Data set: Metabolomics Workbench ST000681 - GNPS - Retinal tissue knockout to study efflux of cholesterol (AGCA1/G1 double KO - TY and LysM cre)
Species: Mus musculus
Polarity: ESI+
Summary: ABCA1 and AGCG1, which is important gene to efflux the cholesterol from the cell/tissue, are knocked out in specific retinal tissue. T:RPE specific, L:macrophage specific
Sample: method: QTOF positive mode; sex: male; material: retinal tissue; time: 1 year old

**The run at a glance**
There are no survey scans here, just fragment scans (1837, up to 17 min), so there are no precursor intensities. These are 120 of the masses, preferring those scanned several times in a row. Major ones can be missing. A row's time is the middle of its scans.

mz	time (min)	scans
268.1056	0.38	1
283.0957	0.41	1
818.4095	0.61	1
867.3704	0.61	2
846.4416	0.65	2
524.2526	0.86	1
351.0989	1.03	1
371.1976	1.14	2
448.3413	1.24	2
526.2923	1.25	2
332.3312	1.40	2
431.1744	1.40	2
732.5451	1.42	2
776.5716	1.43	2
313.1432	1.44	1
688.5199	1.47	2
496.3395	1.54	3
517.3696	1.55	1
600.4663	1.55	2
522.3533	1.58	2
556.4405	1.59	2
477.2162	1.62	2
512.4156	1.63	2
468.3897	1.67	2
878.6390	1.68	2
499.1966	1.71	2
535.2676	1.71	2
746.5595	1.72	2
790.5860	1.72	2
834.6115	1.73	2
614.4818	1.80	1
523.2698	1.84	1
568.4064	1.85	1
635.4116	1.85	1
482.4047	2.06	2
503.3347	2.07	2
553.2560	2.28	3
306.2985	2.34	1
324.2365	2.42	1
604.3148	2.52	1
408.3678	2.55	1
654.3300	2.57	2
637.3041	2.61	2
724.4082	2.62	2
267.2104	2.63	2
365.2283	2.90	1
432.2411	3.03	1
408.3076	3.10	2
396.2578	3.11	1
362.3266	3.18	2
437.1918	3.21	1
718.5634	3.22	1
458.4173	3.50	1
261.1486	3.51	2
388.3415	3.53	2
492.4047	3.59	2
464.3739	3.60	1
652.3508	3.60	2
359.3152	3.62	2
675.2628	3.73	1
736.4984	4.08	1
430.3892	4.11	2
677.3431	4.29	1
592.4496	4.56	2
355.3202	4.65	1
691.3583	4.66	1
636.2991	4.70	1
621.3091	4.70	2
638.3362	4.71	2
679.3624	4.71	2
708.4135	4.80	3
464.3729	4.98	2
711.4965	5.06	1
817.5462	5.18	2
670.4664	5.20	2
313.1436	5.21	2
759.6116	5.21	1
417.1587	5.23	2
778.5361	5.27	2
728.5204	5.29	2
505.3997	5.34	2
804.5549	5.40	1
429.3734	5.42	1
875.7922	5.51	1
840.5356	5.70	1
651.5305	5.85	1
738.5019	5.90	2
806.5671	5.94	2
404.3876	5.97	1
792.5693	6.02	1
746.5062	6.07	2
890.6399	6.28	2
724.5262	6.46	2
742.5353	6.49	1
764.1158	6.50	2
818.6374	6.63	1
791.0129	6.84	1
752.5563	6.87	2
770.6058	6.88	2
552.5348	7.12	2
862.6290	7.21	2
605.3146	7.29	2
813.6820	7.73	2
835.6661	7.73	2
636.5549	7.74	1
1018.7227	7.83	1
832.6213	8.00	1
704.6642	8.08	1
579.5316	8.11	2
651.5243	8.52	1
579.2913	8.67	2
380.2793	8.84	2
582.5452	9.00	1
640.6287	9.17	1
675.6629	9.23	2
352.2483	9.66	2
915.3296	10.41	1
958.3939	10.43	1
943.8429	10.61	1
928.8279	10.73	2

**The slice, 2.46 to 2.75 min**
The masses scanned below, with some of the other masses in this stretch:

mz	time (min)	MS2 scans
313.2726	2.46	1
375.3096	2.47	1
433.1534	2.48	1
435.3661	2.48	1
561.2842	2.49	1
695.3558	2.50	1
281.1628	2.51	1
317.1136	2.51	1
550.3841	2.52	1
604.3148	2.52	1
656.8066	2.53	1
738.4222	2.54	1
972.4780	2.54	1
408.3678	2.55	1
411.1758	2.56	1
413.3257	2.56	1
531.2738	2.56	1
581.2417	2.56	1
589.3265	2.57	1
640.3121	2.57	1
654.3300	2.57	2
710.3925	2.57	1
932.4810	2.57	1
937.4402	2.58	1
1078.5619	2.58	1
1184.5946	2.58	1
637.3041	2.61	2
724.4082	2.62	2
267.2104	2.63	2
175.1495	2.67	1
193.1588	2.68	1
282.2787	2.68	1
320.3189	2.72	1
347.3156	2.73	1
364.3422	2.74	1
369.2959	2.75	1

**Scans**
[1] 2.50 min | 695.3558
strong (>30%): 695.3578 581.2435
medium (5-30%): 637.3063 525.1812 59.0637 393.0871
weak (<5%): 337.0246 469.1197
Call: Ion formula probably C35H57N2O8P2+. Another ion of the same compound would help confirm this. Confidence 0.75.
Peaks: 695.3578: C35H57N2O8P2+ (precursor) | 637.3063: C33H51O8P2+ | 581.2435: C29H43O8P2+ | 525.1812: C25H35O8P2+ | 469.1197: C21H27O8P2+

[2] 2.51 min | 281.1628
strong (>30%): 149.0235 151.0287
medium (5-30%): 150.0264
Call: Ion formula probably C16H23O4+. The selected precursor is its M+2 isotope peak. Confidence 0.83.

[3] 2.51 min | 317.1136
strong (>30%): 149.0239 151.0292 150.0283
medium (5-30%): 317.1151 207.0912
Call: Likely Dibutyl phthalate, CCCCOC(=O)c1ccccc1C(=O)OCCCC or a close isomer (C16H22O4, [M+K]+). Confidence 0.85. Class: Benzene and substituted derivatives.
Peaks: 317.1151: C16H22KO4+ (precursor) | 149.0239: C8H5O3+
Structure candidates for C16H22O4 [M+K]+, most likely first: Dibutyl phthalate, CCCCOC(=O)c1ccccc1C(=O)OCCCC: 0.43 | not listed: 0.57

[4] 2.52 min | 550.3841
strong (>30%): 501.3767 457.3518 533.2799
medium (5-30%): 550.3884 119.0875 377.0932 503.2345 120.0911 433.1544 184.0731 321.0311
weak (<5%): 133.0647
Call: Ion formula probably C28H57NO7P+. This scan alone may not settle the call.

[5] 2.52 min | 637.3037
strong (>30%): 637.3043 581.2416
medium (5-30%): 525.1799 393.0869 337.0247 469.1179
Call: Ion formula probably C33H51O8P2+. Another ion of the same compound would help confirm this. Confidence 0.75.
Peaks: 637.3043: C33H51O8P2+ (precursor) | 581.2416: C29H43O8P2+ | 525.1799: C25H35O8P2+ | 469.1179: C21H27O8P2+ | 393.0869: C15H23O8P2+

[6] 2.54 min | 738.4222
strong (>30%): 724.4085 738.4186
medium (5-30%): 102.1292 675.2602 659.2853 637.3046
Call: Small ions: 102.1292 C6H16N+. Formula candidates: C42H60NO10+ 0.09.

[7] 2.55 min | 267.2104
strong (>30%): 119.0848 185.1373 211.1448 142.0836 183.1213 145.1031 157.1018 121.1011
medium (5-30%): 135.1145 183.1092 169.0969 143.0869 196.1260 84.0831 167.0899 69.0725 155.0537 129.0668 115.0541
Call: Small ions: 157.1018 C12H13+, 121.1011 C9H13+, 115.0541 C9H7+.

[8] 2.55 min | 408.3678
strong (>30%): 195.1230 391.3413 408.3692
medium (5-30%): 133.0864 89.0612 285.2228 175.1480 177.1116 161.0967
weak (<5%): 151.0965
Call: Tentatively 2-[2-[2-(2-tetradecoxyethoxy)ethoxy]ethoxy]ethanol, CCCCCCCCCCCCCCOCCOCCOCCOCCO or a related isomer (C22H46O5, [M+NH4]+). Confidence 0.50. Class: Organooxygen compounds.
Peaks: 408.3692: C22H50NO5+ (precursor) | 391.3413: C22H47O5+ | 195.1230: C8H19O5+ | 175.1480: C13H19+ | 151.0965: C6H15O4+

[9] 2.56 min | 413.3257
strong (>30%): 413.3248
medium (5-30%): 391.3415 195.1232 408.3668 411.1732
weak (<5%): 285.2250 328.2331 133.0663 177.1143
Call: Appears at about the same time as scan 8, and the two masses fit one molecule, C22H46O5, as [M+NH4]+ there and [M+Na]+ here. The ion is then C22H46NaO5+.

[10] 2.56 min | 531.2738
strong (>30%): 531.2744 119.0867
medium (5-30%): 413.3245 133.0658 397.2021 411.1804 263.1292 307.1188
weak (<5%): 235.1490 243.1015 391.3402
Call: Ion formula probably C33H39O6+. Another ion of the same compound would help confirm this. Confidence 0.56.
Peaks: 531.2744: C33H39O6+ (precursor) | 411.1804: C24H27O6+ | 397.2021: C24H29O5+ | 307.1188: C16H19O6+ | 263.1292: C15H19O4+ | 243.1015: C15H15O3+ | 235.1490: C18H19+ | 133.0658: C9H9O+ | 119.0867: C9H11+

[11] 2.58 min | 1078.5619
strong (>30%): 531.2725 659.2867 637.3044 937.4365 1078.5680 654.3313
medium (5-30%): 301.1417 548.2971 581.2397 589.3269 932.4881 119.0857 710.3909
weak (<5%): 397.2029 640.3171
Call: Ion C66H80NO12+, likely [2M+NH4]+ of C33H38O6; structure open. Another ion of the same compound would help confirm this. Confidence 0.74.
Peaks: 1078.5680: C66H80NO12+ (precursor) | 937.4365: C57H63NO11+• | 932.4881: C63H66NO6+ | 659.2867: C38H43O10+ | 654.3313: C36H48NO10+ | 640.3171: C35H46NO10+ | 637.3044: C36H45O10+ | 397.2029: C24H29O5+ | 119.0857: C9H11+

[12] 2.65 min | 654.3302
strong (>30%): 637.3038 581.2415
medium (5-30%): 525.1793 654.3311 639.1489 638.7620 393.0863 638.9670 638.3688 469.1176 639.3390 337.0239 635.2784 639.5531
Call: Tentatively CC(C)(C)c1ccc(OP2(=O)OCC3(CO2)COP(=O)(Oc2ccc(C(C)(C)C)cc2C(C)(C)C)OC3)c(C(C)(C)C)c1 (C33H50O8P2, [M+NH4]+). Confidence 0.62.
Peaks: 654.3311: C33H54NO8P2+ (precursor) | 637.3038: C33H51O8P2+ | 581.2415: C29H43O8P2+ | 525.1793: C25H35O8P2+ | 469.1176: C21H27O8P2+ | 393.0863: C15H23O8P2+ | 337.0239: C11H15O8P2+
Structure candidates for C33H50O8P2 [M+NH4]+, most likely first: CC(C)(C)c1ccc(OP2(=O)OCC3(CO2)COP(=O)(Oc2ccc(C(C)(C)C)cc2C(C)(C)C)OC3)c(C(C)(C)C)c1: 0.62 | not listed: 0.38

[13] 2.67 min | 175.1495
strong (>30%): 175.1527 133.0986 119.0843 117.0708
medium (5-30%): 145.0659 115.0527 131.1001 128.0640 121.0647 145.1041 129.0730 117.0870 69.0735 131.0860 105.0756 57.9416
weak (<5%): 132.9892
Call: Small ions: 131.0860 C10H11+, 117.0708 C9H9+.

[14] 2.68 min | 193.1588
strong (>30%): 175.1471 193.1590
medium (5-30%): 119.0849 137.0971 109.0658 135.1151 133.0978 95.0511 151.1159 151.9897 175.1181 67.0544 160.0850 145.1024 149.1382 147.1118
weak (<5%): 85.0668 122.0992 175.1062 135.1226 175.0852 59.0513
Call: Ion C13H21O+, likely [M+H]+ of C13H20O; structure open.

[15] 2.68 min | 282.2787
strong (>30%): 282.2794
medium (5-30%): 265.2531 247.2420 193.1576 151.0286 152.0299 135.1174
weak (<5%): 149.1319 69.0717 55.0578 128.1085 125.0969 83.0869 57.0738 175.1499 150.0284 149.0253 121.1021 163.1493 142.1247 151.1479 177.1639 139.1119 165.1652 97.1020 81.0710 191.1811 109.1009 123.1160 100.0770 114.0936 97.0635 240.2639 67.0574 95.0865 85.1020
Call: Likely the lipid FA 18:1 amide (C18H35NO, [M+H]+). Confidence 0.75.
Peaks: 282.2794: C18H36NO+ (precursor) | 265.2531: C18H33O+ | 247.2420: C18H31+ | 165.1652: C12H21+ | 151.1479: C11H19+ | 149.1319: C11H17+ | 139.1119: C9H15O+ | 135.1174: C10H15+ | 128.1085: C7H14NO+ | 125.0969: C8H13O+ | 123.1160: C9H15+ | 121.1021: C9H13+ | 109.1009: C8H13+ | 100.0770: C5H10NO+ | 97.1020: C7H13+ | 95.0865: C7H11+ | 85.1020: C6H13+ | 83.0869: C6H11+ | 81.0710: C6H9+

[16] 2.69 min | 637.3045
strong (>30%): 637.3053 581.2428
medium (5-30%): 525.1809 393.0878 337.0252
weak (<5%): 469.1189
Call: Elutes with scan 12, and together they fit one molecule, C33H50O8P2, as [M+NH4]+ there and [M+H]+ here. So this ion is probably C33H51O8P2+.
Peaks: 637.3053: C33H51O8P2+ (precursor) | 581.2428: C29H43O8P2+ | 525.1809: C25H35O8P2+ | 469.1189: C21H27O8P2+ | 393.0878: C15H23O8P2+

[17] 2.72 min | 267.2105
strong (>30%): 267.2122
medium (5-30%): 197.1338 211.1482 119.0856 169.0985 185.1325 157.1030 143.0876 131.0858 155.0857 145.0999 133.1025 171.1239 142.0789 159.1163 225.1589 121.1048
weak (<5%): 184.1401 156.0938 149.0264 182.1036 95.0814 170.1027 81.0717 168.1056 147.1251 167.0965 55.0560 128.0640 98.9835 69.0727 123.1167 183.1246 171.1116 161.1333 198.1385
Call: The ion is C20H27+.

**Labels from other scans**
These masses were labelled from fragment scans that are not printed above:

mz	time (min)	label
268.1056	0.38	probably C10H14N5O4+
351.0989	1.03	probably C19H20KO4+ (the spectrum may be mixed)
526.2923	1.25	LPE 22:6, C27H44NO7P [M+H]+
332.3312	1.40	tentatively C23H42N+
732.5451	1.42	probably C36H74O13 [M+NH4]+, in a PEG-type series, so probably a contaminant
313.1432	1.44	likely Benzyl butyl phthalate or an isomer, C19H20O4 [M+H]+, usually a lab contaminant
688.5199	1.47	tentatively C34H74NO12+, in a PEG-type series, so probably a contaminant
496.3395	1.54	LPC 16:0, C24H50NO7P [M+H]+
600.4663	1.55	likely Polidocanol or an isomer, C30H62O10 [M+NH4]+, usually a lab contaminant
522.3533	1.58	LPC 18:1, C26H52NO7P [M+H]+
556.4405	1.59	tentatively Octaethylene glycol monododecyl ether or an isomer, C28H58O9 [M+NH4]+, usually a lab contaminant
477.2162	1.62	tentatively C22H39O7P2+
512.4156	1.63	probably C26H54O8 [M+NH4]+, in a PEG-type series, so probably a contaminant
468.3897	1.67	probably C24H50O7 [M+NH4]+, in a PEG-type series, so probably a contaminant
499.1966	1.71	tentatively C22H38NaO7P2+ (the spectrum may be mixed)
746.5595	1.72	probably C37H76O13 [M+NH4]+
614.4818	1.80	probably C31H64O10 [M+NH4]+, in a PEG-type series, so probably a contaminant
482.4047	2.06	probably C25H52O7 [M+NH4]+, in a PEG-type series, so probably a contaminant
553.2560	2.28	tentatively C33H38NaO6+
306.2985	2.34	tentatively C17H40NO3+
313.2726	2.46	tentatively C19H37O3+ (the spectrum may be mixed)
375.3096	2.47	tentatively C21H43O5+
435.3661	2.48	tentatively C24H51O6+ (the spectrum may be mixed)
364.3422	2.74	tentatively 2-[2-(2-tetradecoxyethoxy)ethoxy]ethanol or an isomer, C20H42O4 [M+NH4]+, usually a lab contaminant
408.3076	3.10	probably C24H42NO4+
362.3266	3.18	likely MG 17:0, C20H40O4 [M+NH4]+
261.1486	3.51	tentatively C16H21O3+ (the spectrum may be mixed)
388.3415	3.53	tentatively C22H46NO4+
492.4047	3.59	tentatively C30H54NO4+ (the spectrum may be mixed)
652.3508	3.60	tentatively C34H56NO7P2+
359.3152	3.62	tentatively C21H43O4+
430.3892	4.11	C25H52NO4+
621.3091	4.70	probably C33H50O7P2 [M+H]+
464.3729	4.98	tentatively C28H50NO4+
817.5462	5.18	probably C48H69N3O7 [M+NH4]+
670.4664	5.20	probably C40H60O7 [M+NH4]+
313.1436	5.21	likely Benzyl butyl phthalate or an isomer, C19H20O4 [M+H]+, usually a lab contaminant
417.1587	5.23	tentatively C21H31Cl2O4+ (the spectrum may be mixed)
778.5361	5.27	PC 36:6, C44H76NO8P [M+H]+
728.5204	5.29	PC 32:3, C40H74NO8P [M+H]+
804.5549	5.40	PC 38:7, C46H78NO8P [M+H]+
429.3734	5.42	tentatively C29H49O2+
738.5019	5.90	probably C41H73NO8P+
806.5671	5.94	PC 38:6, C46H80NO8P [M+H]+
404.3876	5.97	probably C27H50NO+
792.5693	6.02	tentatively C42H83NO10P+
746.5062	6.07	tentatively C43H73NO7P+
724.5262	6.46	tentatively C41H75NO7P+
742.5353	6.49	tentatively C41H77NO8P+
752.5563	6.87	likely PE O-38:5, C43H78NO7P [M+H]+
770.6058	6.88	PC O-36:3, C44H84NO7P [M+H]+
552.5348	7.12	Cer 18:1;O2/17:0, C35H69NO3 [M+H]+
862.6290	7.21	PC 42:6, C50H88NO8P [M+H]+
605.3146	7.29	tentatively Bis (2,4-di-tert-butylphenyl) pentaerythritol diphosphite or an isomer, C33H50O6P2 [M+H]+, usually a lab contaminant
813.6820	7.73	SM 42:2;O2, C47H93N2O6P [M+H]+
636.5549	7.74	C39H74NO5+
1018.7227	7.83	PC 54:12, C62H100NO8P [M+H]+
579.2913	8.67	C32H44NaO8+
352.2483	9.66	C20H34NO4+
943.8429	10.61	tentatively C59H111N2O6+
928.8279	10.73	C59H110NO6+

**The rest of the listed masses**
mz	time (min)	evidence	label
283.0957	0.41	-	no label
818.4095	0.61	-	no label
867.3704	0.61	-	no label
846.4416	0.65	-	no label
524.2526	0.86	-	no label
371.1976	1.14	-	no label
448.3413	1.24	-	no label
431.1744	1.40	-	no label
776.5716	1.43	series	probably an ethoxylated polymer, in a series 44.026 Da apart in neutral mass
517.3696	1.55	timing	probably [M+Na]+ of the molecule that gives 512.4156 (C26H54O8), in a PEG-type series, so probably a contaminant
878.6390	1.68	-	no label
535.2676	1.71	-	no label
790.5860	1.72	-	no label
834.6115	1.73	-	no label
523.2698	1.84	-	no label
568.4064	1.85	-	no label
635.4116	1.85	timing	probably [M+K]+ of the molecule that gives 614.4818 (C31H64O10), in a PEG-type series, so probably a contaminant
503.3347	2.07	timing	probably [M+K]+ of the molecule that gives 482.4047 (C25H52O7), in a PEG-type series, so probably a contaminant
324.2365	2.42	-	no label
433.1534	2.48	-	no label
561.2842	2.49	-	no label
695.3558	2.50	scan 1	tentatively C35H57N2O8P2+
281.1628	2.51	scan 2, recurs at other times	perhaps an isotope peak of C16H23O4+ (perhaps background, or a peak's tail)
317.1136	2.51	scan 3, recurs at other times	likely Dibutyl phthalate or an isomer, C16H22O4 [M+K]+, usually a lab contaminant (perhaps background, or a peak's tail)
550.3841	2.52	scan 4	tentatively C28H57NO7P+
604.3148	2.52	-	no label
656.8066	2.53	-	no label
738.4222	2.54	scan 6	no label
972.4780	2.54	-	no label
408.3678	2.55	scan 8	tentatively 2-[2-[2-(2-tetradecoxyethoxy)ethoxy]ethoxy]ethanol or an isomer, C22H46O5 [M+NH4]+, usually a lab contaminant
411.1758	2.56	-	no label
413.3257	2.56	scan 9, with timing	probably [M+Na]+ of the molecule that gives 408.3678 (C22H46O5), usually a lab contaminant
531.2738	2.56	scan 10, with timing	probably [M+H]+ of the molecule that gives 1078.5619 (C33H38O6)
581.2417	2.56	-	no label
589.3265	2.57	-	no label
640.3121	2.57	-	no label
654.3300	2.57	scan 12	tentatively CC(C)(C)c1ccc(OP2(=O)OCC3(CO2)COP(=O)(Oc2ccc(C(C)(C)C)cc2C(C)(C)C)OC3)c(C(C)(C)C)c1, C33H50O8P2 [M+NH4]+, usually a lab contaminant
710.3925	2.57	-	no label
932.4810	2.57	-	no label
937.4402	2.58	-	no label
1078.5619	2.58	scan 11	probably C33H38O6 [2M+NH4]+
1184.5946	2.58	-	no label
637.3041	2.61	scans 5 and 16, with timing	probably [M+H]+ of the molecule that gives 654.3300 (C33H50O8P2), usually a lab contaminant
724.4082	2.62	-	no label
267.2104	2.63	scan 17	probably C20H27+
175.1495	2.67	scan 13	no label
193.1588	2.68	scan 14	probably C13H20O [M+H]+
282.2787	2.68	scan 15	likely FA 18:1 amide, C18H35NO [M+H]+, usually a lab contaminant
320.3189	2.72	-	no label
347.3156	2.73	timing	probably [M+H]+ of the molecule that gives 364.3422 (tentatively 2-[2-(2-tetradecoxyethoxy)ethoxy]ethanol or an isomer), usually a lab contaminant
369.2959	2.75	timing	probably [M+Na]+ of the molecule that gives 364.3422 (tentatively 2-[2-(2-tetradecoxyethoxy)ethoxy]ethanol or an isomer), usually a lab contaminant
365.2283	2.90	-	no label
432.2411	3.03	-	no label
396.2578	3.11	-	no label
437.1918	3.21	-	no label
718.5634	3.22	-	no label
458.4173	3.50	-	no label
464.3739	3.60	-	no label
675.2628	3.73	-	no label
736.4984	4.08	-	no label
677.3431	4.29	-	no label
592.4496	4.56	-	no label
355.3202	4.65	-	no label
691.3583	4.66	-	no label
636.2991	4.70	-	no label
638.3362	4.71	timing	probably [M+NH4]+ of the molecule that gives 621.3091 (C33H50O7P2)
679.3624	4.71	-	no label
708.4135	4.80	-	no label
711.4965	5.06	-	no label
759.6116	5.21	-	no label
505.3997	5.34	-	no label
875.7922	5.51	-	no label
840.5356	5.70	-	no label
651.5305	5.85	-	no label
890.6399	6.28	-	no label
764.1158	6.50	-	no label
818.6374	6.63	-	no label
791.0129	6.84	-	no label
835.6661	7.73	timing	probably [M+Na]+ of the molecule that gives 813.6820 (SM 42:2;O2)
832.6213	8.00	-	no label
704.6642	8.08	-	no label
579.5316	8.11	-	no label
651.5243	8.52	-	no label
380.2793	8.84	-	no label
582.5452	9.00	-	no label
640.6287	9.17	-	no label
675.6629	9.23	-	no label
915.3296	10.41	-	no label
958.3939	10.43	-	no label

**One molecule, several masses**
- At 1.63 min, 2 masses probably come from one molecule, C26H54O8, in a PEG-type series, so probably a contaminant: 512.4156 [M+NH4]+ and 517.3696 [M+Na]+.
- At 1.80 min, 2 masses probably come from one molecule, C31H64O10, in a PEG-type series, so probably a contaminant: 614.4818 [M+NH4]+ and 635.4116 [M+K]+.
- At 2.06 min, 2 masses probably come from one molecule, C25H52O7, in a PEG-type series, so probably a contaminant: 482.4047 [M+NH4]+ and 503.3347 [M+K]+.
- At 2.55 min, 2 masses probably come from one molecule, tentatively 2-[2-[2-(2-tetradecoxyethoxy)ethoxy]ethoxy]ethanol or an isomer (C22H46O5), usually a lab contaminant: 408.3678 [M+NH4]+ and 413.3257 [M+Na]+.
- At 2.57 min, 2 masses probably come from one molecule, tentatively CC(C)(C)c1ccc(OP2(=O)OCC3(CO2)COP(=O)(Oc2ccc(C(C)(C)C)cc2C(C)(C)C)OC3)c(C(C)(C)C)c1 (C33H50O8P2), usually a lab contaminant: 654.3300 [M+NH4]+ and 637.3041 [M+H]+.
- At 2.58 min, 2 masses probably come from one molecule, C33H38O6: 1078.5619 [2M+NH4]+ and 531.2738 [M+H]+.
- At 2.74 min, 3 masses probably come from one molecule, tentatively 2-[2-(2-tetradecoxyethoxy)ethoxy]ethanol or an isomer (C20H42O4), usually a lab contaminant: 364.3422 [M+NH4]+, 347.3156 [M+H]+ and 369.2959 [M+Na]+.
- At 4.70 min, 2 masses probably come from one molecule, C33H50O7P2: 621.3091 [M+H]+ and 638.3362 [M+NH4]+.
- At 7.73 min, 2 masses probably come from one molecule, SM 42:2;O2 (C47H93N2O6P): 813.6820 [M+H]+ and 835.6661 [M+Na]+.